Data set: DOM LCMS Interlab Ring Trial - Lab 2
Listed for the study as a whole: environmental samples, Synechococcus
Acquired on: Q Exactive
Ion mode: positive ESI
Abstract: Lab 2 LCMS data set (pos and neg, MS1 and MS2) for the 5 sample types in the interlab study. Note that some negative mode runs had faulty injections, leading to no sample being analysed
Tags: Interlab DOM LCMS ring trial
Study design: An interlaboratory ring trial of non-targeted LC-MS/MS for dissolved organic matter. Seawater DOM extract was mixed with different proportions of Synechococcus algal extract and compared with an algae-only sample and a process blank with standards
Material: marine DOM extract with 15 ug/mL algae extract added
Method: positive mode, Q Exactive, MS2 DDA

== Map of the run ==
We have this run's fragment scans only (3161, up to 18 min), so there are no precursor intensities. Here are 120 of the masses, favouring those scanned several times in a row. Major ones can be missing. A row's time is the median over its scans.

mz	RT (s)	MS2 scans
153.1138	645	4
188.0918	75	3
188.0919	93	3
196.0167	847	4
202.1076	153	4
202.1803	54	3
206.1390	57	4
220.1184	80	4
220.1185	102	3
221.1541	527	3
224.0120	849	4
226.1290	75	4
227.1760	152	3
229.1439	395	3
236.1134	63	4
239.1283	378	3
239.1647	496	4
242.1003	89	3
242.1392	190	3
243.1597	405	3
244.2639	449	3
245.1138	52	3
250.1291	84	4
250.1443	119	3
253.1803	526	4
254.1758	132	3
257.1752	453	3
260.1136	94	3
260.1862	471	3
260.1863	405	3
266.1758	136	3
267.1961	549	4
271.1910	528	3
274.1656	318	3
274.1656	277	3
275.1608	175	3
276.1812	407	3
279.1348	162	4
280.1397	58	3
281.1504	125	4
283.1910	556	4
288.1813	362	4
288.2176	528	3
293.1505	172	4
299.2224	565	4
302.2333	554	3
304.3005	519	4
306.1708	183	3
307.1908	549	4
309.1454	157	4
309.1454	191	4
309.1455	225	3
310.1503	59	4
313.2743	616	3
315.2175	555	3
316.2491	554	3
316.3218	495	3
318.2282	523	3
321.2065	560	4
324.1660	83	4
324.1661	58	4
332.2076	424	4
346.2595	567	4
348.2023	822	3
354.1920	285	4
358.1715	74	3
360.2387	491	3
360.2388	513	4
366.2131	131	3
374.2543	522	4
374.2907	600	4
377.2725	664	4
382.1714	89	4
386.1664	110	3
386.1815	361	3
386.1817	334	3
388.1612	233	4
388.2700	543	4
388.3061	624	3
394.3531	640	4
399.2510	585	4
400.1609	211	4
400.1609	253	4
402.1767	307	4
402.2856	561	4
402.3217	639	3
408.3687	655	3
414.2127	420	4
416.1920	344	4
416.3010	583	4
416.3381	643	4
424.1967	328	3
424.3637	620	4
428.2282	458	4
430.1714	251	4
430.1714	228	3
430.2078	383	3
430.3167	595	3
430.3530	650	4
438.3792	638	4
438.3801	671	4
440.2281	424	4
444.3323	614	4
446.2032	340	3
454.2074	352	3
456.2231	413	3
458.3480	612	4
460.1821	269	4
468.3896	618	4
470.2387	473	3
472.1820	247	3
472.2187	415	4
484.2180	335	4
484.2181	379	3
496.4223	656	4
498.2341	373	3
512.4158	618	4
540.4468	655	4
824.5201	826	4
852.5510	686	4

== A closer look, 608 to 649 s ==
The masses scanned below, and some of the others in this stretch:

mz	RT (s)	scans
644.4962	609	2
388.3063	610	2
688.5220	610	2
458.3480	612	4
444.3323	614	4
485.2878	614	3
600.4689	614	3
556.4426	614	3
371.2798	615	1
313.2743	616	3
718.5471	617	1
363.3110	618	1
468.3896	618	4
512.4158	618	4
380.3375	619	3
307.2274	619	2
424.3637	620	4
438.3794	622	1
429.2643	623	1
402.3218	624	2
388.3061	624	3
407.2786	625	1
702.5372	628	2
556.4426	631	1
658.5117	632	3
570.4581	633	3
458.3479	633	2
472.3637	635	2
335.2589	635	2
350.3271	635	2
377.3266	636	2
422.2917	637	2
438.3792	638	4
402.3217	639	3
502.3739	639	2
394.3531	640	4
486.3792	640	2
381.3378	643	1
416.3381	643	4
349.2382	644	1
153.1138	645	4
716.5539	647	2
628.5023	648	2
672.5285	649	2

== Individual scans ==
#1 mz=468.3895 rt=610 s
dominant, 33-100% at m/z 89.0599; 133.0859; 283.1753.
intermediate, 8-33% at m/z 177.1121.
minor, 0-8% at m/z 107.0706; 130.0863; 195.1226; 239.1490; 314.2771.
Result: Ion C24H54NO7+, likely [M+NH4]+ of C24H50O7; structure open.
Annotated peaks: 107.0706: C4H11O3+; 195.1226: C8H19O5+; 239.1490: C10H23O6+; 283.1753: C12H27O7+
Structure candidates for C24H50O7 [M+NH4]+, most likely first: Hexaethylene glycol monododecyl ether, CCCCCCCCCCCCOCCOCCOCCOCCOCCOCCO (0.38); CCCCCCCCCCC(C)OCCOCCOCCOCCOCCOCCO (in silico) (0.05); not listed (0.57)

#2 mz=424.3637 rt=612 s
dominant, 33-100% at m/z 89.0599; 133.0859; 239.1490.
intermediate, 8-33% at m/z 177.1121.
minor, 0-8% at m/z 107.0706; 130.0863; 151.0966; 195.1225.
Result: [M+NH4]+ of C22H46O6; probably Laureth-5, CCCCCCCCCCCCOCCOCCOCCOCCOCCO or a near isomer.
Annotated peaks: 107.0706: C4H11O3+; 151.0966: C6H15O4+; 195.1225: C8H19O5+; 239.1490: C10H23O6+
Structure candidates for C22H46O6 [M+NH4]+, most likely first: Laureth-5, CCCCCCCCCCCCOCCOCCOCCOCCOCCO (0.49); CCCCCCCCCCC(C)OCCOCCOCCOCCOCCO (0.17); CCCCCCCCCC(CC)OCCOCCOCCOCCOCCO (0.09); CCCCCCCC(CCCC)OCCOCCOCCOCCOCCO (0.04); not listed (0.21)

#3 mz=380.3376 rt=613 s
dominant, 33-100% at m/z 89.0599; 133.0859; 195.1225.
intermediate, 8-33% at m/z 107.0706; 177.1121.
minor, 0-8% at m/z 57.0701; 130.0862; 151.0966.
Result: [M+NH4]+ of C20H42O5; a weak lead is 3,6,9,12-Tetraoxatetracosan-1-ol, CCCCCCCCCCCCOCCOCCOCCOCCO or something close to it.
Annotated peaks: 57.0701: C4H9+; 107.0706: C4H11O3+; 151.0966: C6H15O4+; 195.1225: C8H19O5+

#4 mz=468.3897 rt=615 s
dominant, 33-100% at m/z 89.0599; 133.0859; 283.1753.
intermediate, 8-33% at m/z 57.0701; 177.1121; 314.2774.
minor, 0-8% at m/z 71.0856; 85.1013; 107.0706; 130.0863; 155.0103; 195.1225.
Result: Ion C24H54NO7+, likely [M+NH4]+ of C24H50O7; structure open.
Annotated peaks: 57.0701: C4H9+; 71.0856: C5H11+; 85.1013: C6H13+; 107.0706: C4H11O3+; 195.1225: C8H19O5+; 283.1753: C12H27O7+
Structure candidates for C24H50O7 [M+NH4]+, most likely first: Hexaethylene glycol monododecyl ether, CCCCCCCCCCCCOCCOCCOCCOCCOCCOCCO (0.38); CCCCCCCCCCC(C)OCCOCCOCCOCCOCCOCCO (in silico) (0.05); not listed (0.57)

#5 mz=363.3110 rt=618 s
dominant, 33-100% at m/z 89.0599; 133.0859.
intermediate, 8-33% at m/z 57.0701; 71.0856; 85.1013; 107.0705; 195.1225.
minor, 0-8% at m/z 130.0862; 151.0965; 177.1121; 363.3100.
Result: Comes out with scan 3, and the two masses fit one molecule, C20H42O5, as [M+NH4]+ there and [M+H]+ here. [M+H]+ of 3,6,9,12-Tetraoxatetracosan-1-ol (C20H42O5); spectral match. CCCCCCCCCCCCOCCOCCOCCOCCO Chain isomers are possible.
Annotated peaks: 57.0701: C4H9+; 71.0856: C5H11+; 85.1013: C6H13+; 107.0705: C4H11O3+; 151.0965: C6H15O4+; 195.1225: C8H19O5+; 363.3100: precursor

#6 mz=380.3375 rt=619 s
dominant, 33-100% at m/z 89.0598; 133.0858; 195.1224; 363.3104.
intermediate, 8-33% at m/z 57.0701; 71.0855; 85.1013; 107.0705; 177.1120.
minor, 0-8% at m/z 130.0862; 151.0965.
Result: Elutes with scan 5, and the two masses fit one molecule, C20H42O5, as [M+H]+ there and [M+NH4]+ here. [M+NH4]+ of C20H42O5; probably 3,6,9,12-Tetraoxatetracosan-1-ol, CCCCCCCCCCCCOCCOCCOCCOCCO or a near isomer.
Annotated peaks: 57.0701: C4H9+; 71.0855: C5H11+; 85.1013: C6H13+; 107.0705: C4H11O3+; 151.0965: C6H15O4+; 195.1224: C8H19O5+; 363.3104: C20H43O5+

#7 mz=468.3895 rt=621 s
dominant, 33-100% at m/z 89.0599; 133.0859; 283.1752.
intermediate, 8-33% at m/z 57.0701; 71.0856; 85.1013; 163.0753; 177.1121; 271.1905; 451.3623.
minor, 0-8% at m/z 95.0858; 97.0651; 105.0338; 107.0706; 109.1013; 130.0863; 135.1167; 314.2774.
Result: Ion C24H54NO7+, likely [M+NH4]+ of C24H50O7; structure open.
Annotated peaks: 57.0701: C4H9+; 71.0856: C5H11+; 85.1013: C6H13+; 95.0858: C7H11+; 97.0651: C6H9O+; 105.0338: C7H5O+; 107.0706: C4H11O3+; 109.1013: C8H13+; 135.1167: C10H15+; 163.0753: C10H11O2+; 283.1752: C12H27O7+; 451.3623: C24H51O7+
Structure candidates for C24H50O7 [M+NH4]+, most likely first: Hexaethylene glycol monododecyl ether, CCCCCCCCCCCCOCCOCCOCCOCCOCCOCCO (0.38); CCCCCCCCCCC(C)OCCOCCOCCOCCOCCOCCO (in silico) (0.05); not listed (0.57)

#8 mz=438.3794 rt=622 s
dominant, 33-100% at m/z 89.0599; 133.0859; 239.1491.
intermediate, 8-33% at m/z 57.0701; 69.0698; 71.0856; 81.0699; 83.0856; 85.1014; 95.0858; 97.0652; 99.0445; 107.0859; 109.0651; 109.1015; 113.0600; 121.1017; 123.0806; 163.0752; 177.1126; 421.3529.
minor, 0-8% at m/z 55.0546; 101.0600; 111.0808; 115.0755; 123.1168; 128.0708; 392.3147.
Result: Tentative composition C23H52NO6+.
Annotated peaks: 55.0546: C4H7+; 57.0701: C4H9+; 69.0698: C5H9+; 71.0856: C5H11+; 81.0699: C6H9+; 83.0856: C6H11+; 85.1014: C6H13+; 95.0858: C7H11+; 97.0652: C6H9O+; 99.0445: C5H7O2+; 101.0600: C5H9O2+; 107.0859: C8H11+; 109.0651: C7H9O+; 109.1015: C8H13+; 111.0808: C7H11O+; 113.0600: C6H9O2+; 115.0755: C6H11O2+; 121.1017: C9H13+; 123.1168: C9H15+; 239.1491: C10H23O6+; 421.3529: C23H49O6+
Structure candidates for C23H48O6 [M+NH4]+, most likely first: 2-[2-[2-[2-(2-tridecoxyethoxy)ethoxy]ethoxy]ethoxy]ethanol, CCCCCCCCCCCCCOCCOCCOCCOCCOCCO (0.13); not listed (0.87)

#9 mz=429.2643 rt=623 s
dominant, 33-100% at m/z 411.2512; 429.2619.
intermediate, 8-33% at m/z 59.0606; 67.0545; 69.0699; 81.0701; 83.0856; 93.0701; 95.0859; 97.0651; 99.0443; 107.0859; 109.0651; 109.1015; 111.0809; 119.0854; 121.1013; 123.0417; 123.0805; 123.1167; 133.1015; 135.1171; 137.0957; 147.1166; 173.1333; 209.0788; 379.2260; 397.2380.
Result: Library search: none. Formula: undetermined. Mass differences fit CH4O to 397.2380. By mass alone: 173.1333 C13H17+, 147.1166 C11H15+, 135.1171 C10H15+, 133.1015 C10H13+, 123.1167 C9H15+, 121.1013 C9H13+, 119.0854 C9H11+, 111.0809 C7H11O+, 109.1015 C8H13+, 109.0651 C7H9O+, 107.0859 C8H11+, 99.0443 C5H7O2+, 97.0651 C6H9O+, 95.0859 C7H11+, 93.0701 C7H9+, 83.0856 C6H11+, 81.0701 C6H9+, 69.0699 C5H9+, 67.0545 C5H7+, 59.0606 C2H7N2+.

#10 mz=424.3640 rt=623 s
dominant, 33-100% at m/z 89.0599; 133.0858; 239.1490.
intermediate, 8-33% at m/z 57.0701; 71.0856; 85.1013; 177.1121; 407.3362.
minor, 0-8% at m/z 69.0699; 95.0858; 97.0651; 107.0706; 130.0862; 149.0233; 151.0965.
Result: [M+NH4]+ of C22H46O6; probably Laureth-5, CCCCCCCCCCCCOCCOCCOCCOCCOCCO or a near isomer.
Annotated peaks: 57.0701: C4H9+; 69.0699: C5H9+; 71.0856: C5H11+; 85.1013: C6H13+; 95.0858: C7H11+; 97.0651: C6H9O+; 107.0706: C4H11O3+; 151.0965: C6H15O4+; 239.1490: C10H23O6+; 407.3362: C22H47O6+

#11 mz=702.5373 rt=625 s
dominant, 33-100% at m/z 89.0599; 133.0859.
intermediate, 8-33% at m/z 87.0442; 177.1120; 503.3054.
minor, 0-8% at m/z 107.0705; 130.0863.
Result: Tentative composition C35H76NO12+.
Annotated peaks: 87.0442: C4H7O2+; 89.0599: C4H9O2+; 107.0705: C4H11O3+; 133.0859: C6H13O3+; 177.1120: C8H17O4+; 503.3054: C22H47O12+
Structure candidates for C35H72O12 [M+NH4]+, most likely first: CCCCCCCCCCCCCOCCOCCOCCOCCOCCOCCOCCOCCOCCOCCOCCO (0.41); not listed (0.59)

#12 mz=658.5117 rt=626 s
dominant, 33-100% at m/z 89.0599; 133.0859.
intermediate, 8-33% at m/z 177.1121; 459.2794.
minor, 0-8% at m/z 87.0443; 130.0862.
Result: Ion C33H72NO11+, likely [M+NH4]+ of C33H68O11; structure open. Class: Organooxygen compounds.
Annotated peaks: 87.0443: C4H7O2+; 89.0599: C4H9O2+; 133.0859: C6H13O3+; 177.1121: C8H17O4+; 459.2794: C20H43O11+
Structure candidates for C33H68O11 [M+NH4]+, most likely first: C13-Alcohol-10-ethoxylate, CCCCCCCCCCCCCOCCOCCOCCOCCOCCOCCOCCOCCOCCOCCO (0.23); CCCCCCCCCCCC(C)OCCOCCOCCOCCOCCOCCOCCOCCOCCOCCO (0.20); CC(C)CCCCCCCCCCOCCOCCOCCOCCOCCOCCOCCOCCOCCOCCO (0.05); not listed (0.52)

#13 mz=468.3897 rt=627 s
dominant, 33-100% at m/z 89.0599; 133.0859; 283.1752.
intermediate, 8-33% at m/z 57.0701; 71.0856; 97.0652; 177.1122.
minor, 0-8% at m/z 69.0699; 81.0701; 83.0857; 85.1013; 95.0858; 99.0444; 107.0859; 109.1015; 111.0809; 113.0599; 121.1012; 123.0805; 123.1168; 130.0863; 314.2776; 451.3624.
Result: Ion C24H54NO7+, likely [M+NH4]+ of C24H50O7; structure open.
Annotated peaks: 57.0701: C4H9+; 69.0699: C5H9+; 71.0856: C5H11+; 81.0701: C6H9+; 83.0857: C6H11+; 85.1013: C6H13+; 95.0858: C7H11+; 97.0652: C6H9O+; 99.0444: C5H7O2+; 107.0859: C8H11+; 109.1015: C8H13+; 111.0809: C7H11O+; 113.0599: C6H9O2+; 121.1012: C9H13+; 123.1168: C9H15+; 283.1752: C12H27O7+; 451.3624: C24H51O7+
Structure candidates for C24H50O7 [M+NH4]+, most likely first: Hexaethylene glycol monododecyl ether, CCCCCCCCCCCCOCCOCCOCCOCCOCCOCCO (0.38); CCCCCCCCCCC(C)OCCOCCOCCOCCOCCOCCO (in silico) (0.05); not listed (0.57)

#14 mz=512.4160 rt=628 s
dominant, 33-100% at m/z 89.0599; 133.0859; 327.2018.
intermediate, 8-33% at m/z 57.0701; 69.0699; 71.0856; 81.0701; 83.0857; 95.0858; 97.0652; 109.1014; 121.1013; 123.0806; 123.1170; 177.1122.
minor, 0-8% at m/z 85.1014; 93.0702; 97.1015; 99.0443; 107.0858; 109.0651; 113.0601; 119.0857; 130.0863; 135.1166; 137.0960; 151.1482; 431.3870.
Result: [M+NH4]+ of C26H54O8; a weak lead is Dodecylheptaglycol, CCCCCCCCCCCCOCCOCCOCCOCCOCCOCCOCCO or something close to it.
Annotated peaks: 57.0701: C4H9+; 69.0699: C5H9+; 71.0856: C5H11+; 81.0701: C6H9+; 83.0857: C6H11+; 85.1014: C6H13+; 89.0599: C4H9O2+; 93.0702: C7H9+; 95.0858: C7H11+; 97.0652: C6H9O+; 97.1015: C7H13+; 99.0443: C5H7O2+; 107.0858: C8H11+; 109.0651: C7H9O+; 109.1014: C8H13+; 113.0601: C6H9O2+; 119.0857: C9H11+; 121.1013: C9H13+; 123.1170: C9H15+; 133.0859: C6H13O3+; 135.1166: C10H15+; 137.0960: C9H13O+; 151.1482: C11H19+; 177.1122: C8H17O4+; 327.2018: C14H31O8+

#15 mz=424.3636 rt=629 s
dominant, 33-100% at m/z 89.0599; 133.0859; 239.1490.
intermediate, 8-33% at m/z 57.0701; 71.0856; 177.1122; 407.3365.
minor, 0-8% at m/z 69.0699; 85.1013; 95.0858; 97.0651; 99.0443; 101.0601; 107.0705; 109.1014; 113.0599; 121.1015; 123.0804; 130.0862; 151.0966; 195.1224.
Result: [M+NH4]+ of C22H46O6; a weak lead is Laureth-5, CCCCCCCCCCCCOCCOCCOCCOCCOCCO or something close to it.
Annotated peaks: 57.0701: C4H9+; 69.0699: C5H9+; 71.0856: C5H11+; 85.1013: C6H13+; 95.0858: C7H11+; 97.0651: C6H9O+; 99.0443: C5H7O2+; 101.0601: C5H9O2+; 107.0705: C4H11O3+; 109.1014: C8H13+; 113.0599: C6H9O2+; 121.1015: C9H13+; 151.0966: C6H15O4+; 195.1224: C8H19O5+; 239.1490: C10H23O6+; 407.3365: C22H47O6+

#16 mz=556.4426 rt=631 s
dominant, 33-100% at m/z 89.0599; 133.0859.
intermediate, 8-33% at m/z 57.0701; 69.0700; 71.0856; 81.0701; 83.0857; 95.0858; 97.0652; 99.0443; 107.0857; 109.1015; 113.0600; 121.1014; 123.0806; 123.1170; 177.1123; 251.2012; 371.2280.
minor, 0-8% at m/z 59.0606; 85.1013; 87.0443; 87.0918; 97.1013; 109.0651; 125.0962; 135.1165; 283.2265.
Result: Ion C28H62NO9+, likely [M+NH4]+ of C28H58O9; structure open.
Annotated peaks: 57.0701: C4H9+; 69.0700: C5H9+; 71.0856: C5H11+; 81.0701: C6H9+; 83.0857: C6H11+; 85.1013: C6H13+; 87.0443: C4H7O2+; 89.0599: C4H9O2+; 95.0858: C7H11+; 97.0652: C6H9O+; 97.1013: C7H13+; 99.0443: C5H7O2+; 107.0857: C8H11+; 109.0651: C7H9O+; 109.1015: C8H13+; 113.0600: C6H9O2+; 121.1014: C9H13+; 123.1170: C9H15+; 125.0962: C8H13O+; 133.0859: C6H13O3+; 135.1165: C10H15+; 177.1123: C8H17O4+; 251.2012: C16H27O2+; 283.2265: C17H31O3+; 371.2280: C16H35O9+
Structure candidates for C28H58O9 [M+NH4]+, most likely first: Octaethylene glycol monododecyl ether, CCCCCCCCCCCCOCCOCCOCCOCCOCCOCCOCCOCCO (0.50); not listed (0.50)

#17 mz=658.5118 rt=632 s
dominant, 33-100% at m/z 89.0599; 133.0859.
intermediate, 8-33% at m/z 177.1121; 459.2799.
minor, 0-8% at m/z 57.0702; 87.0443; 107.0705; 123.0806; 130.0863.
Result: Ion C33H72NO11+, likely [M+NH4]+ of C33H68O11; structure open.
Annotated peaks: 57.0702: C4H9+; 87.0443: C4H7O2+; 89.0599: C4H9O2+; 107.0705: C4H11O3+; 133.0859: C6H13O3+; 177.1121: C8H17O4+; 459.2799: C20H43O11+
Structure candidates for C33H68O11 [M+NH4]+, most likely first: C13-Alcohol-10-ethoxylate, CCCCCCCCCCCCCOCCOCCOCCOCCOCCOCCOCCOCCOCCOCCO (0.22); CCCCCCCCCCCC(C)OCCOCCOCCOCCOCCOCCOCCOCCOCCOCCO (0.20); CC(C)CCCCCCCCCCOCCOCCOCCOCCOCCOCCOCCOCCOCCOCCO (0.05); not listed (0.53)

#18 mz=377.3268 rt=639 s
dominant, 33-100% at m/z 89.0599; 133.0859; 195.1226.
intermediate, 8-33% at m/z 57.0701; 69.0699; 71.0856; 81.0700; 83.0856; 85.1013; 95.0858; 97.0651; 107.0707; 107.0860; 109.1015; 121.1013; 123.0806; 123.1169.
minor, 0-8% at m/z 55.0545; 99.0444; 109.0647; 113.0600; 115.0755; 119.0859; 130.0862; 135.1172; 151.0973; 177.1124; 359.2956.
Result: [M+H]+ of C21H44O5; a weak lead is 2-[2-[2-(2-tridecoxyethoxy)ethoxy]ethoxy]ethanol, CCCCCCCCCCCCCOCCOCCOCCOCCO or something close to it. Class: Organooxygen compounds.
Annotated peaks: 55.0545: C4H7+; 57.0701: C4H9+; 69.0699: C5H9+; 71.0856: C5H11+; 81.0700: C6H9+; 83.0856: C6H11+; 85.1013: C6H13+; 95.0858: C7H11+; 97.0651: C6H9O+; 99.0444: C5H7O2+; 107.0707: C4H11O3+; 107.0860: C8H11+; 109.0647: C7H9O+; 109.1015: C8H13+; 113.0600: C6H9O2+; 115.0755: C6H11O2+; 119.0859: C9H11+; 121.1013: C9H13+; 123.1169: C9H15+; 135.1172: C10H15+; 151.0973: C6H15O4+; 195.1226: C8H19O5+

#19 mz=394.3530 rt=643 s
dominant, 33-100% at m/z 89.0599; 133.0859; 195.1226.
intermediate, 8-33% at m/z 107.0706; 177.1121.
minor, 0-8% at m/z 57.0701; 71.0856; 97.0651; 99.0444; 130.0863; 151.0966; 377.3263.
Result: Appears at about the same time as scan 18, and together they fit one molecule, C21H44O5, as [M+H]+ there and [M+NH4]+ here. That would make the ion C21H48NO5+.
Annotated peaks: 57.0701: C4H9+; 71.0856: C5H11+; 97.0651: C6H9O+; 99.0444: C5H7O2+; 107.0706: C4H11O3+; 151.0966: C6H15O4+; 195.1226: C8H19O5+; 377.3263: C21H45O5+
Structure candidates for C21H44O5 [M+NH4]+, most likely first: 2-[2-[2-(2-tridecoxyethoxy)ethoxy]ethoxy]ethanol, CCCCCCCCCCCCCOCCOCCOCCOCCO (0.13); 2-[2-[2-(2-tridecan-7-yloxyethoxy)ethoxy]ethoxy]ethanol, CCCCCCC(CCCCCC)OCCOCCOCCOCCO (0.06); CCCCCCCCCCCC(C)OCCOCCOCCOCCO (in silico) (0.04); not listed (0.77)

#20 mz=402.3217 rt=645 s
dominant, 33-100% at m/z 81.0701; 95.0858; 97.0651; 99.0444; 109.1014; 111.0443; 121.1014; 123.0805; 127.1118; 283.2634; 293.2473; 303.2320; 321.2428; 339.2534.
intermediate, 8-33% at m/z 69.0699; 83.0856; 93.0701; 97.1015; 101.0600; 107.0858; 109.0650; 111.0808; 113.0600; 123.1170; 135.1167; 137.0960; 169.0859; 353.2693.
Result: Ion C22H44NO5+, likely [M+NH4]+ of C22H40O5; structure open.
Annotated peaks: 69.0699: C5H9+; 81.0701: C6H9+; 83.0856: C6H11+; 93.0701: C7H9+; 95.0858: C7H11+; 97.0651: C6H9O+; 97.1015: C7H13+; 99.0444: C5H7O2+; 101.0600: C5H9O2+; 107.0858: C8H11+; 109.0650: C7H9O+; 109.1014: C8H13+; 111.0443: C6H7O2+; 111.0808: C7H11O+; 113.0600: C6H9O2+; 121.1014: C9H13+; 123.1170: C9H15+; 127.1118: C8H15O+; 135.1167: C10H15+; 137.0960: C9H13O+; 169.0859: C9H13O3+; 283.2634: C18H35O2+; 293.2473: C19H33O2+; 303.2320: C20H31O2+; 321.2428: C20H33O3+; 339.2534: C20H35O4+; 353.2693: C21H37O4+

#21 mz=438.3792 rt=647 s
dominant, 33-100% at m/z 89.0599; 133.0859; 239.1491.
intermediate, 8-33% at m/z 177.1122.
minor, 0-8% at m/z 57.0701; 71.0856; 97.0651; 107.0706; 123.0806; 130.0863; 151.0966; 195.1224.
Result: Ion C23H52NO6+, likely [M+NH4]+ of C23H48O6; structure open.
Annotated peaks: 57.0701: C4H9+; 71.0856: C5H11+; 97.0651: C6H9O+; 107.0706: C4H11O3+; 151.0966: C6H15O4+; 195.1224: C8H19O5+; 239.1491: C10H23O6+
Structure candidates for C23H48O6 [M+NH4]+, most likely first: 2-[2-[2-[2-(2-tridecoxyethoxy)ethoxy]ethoxy]ethoxy]ethanol, CCCCCCCCCCCCCOCCOCCOCCOCCOCCO (0.22); CCCCCCCCCCCC(C)OCCOCCOCCOCCOCCO (in silico) (0.05); not listed (0.73)

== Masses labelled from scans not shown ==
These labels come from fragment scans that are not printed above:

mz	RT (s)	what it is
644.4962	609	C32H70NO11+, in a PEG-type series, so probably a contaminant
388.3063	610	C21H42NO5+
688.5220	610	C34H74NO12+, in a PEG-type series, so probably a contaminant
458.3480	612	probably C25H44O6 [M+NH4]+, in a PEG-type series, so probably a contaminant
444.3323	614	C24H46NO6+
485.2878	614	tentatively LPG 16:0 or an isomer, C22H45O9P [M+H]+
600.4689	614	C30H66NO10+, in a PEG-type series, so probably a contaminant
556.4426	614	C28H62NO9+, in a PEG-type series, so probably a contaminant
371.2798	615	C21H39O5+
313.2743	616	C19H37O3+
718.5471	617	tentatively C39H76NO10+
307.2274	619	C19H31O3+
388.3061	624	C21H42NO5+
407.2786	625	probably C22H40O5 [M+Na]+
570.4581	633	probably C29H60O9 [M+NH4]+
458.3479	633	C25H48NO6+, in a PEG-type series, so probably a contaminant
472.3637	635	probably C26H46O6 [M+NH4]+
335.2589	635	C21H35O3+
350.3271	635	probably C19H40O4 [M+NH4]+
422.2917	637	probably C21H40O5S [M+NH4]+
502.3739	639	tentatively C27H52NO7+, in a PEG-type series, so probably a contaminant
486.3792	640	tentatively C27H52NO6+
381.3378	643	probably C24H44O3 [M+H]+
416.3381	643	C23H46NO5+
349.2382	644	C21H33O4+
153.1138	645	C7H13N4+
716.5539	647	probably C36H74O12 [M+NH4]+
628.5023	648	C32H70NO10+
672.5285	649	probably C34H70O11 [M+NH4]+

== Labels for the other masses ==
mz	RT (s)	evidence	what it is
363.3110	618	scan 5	putatively 3,6,9,12-Tetraoxatetracosan-1-ol or an isomer, C20H42O5 [M+H]+, usually a lab contaminant
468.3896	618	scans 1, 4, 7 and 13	probably C24H50O7 [M+NH4]+, in a PEG-type series, so probably a contaminant
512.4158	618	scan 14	tentatively Dodecylheptaglycol or an isomer, C26H54O8 [M+NH4]+, usually a lab contaminant
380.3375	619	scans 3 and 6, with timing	probably [M+NH4]+ of the molecule that gives 363.3110 (putatively 3,6,9,12-Tetraoxatetracosan-1-ol or an isomer), usually a lab contaminant
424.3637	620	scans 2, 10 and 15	likely Laureth-5 or an isomer, C22H46O6 [M+NH4]+, usually a lab contaminant
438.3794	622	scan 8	tentatively C23H52NO6+
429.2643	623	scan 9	unknown
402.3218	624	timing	probably [M+NH4]+ of the molecule that gives 407.2786 (C22H40O5)
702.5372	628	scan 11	tentatively C35H76NO12+
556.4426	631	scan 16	probably C28H58O9 [M+NH4]+, in a PEG-type series, so probably a contaminant
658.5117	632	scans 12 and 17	probably C33H68O11 [M+NH4]+
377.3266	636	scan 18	tentatively 2-[2-[2-(2-tridecoxyethoxy)ethoxy]ethoxy]ethanol or an isomer, C21H44O5 [M+H]+, usually a lab contaminant
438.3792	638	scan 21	probably C23H48O6 [M+NH4]+
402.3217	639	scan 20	probably C22H40O5 [M+NH4]+
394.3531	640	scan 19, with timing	probably [M+NH4]+ of the molecule that gives 377.3266 (C21H44O5), usually a lab contaminant

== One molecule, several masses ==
- At 618 s, 2 masses probably come from one molecule, putatively 3,6,9,12-Tetraoxatetracosan-1-ol or an isomer (C20H42O5), usually a lab contaminant: 363.3110 [M+H]+ and 380.3375 [M+NH4]+.
- At 625 s, 2 masses probably come from one molecule, C22H40O5: 407.2786 [M+Na]+ and 402.3218 [M+NH4]+.
- At 636 s, 2 masses probably come from one molecule, tentatively 2-[2-[2-(2-tridecoxyethoxy)ethoxy]ethoxy]ethanol or an isomer (C21H44O5), usually a lab contaminant: 377.3266 [M+H]+ and 394.3531 [M+NH4]+.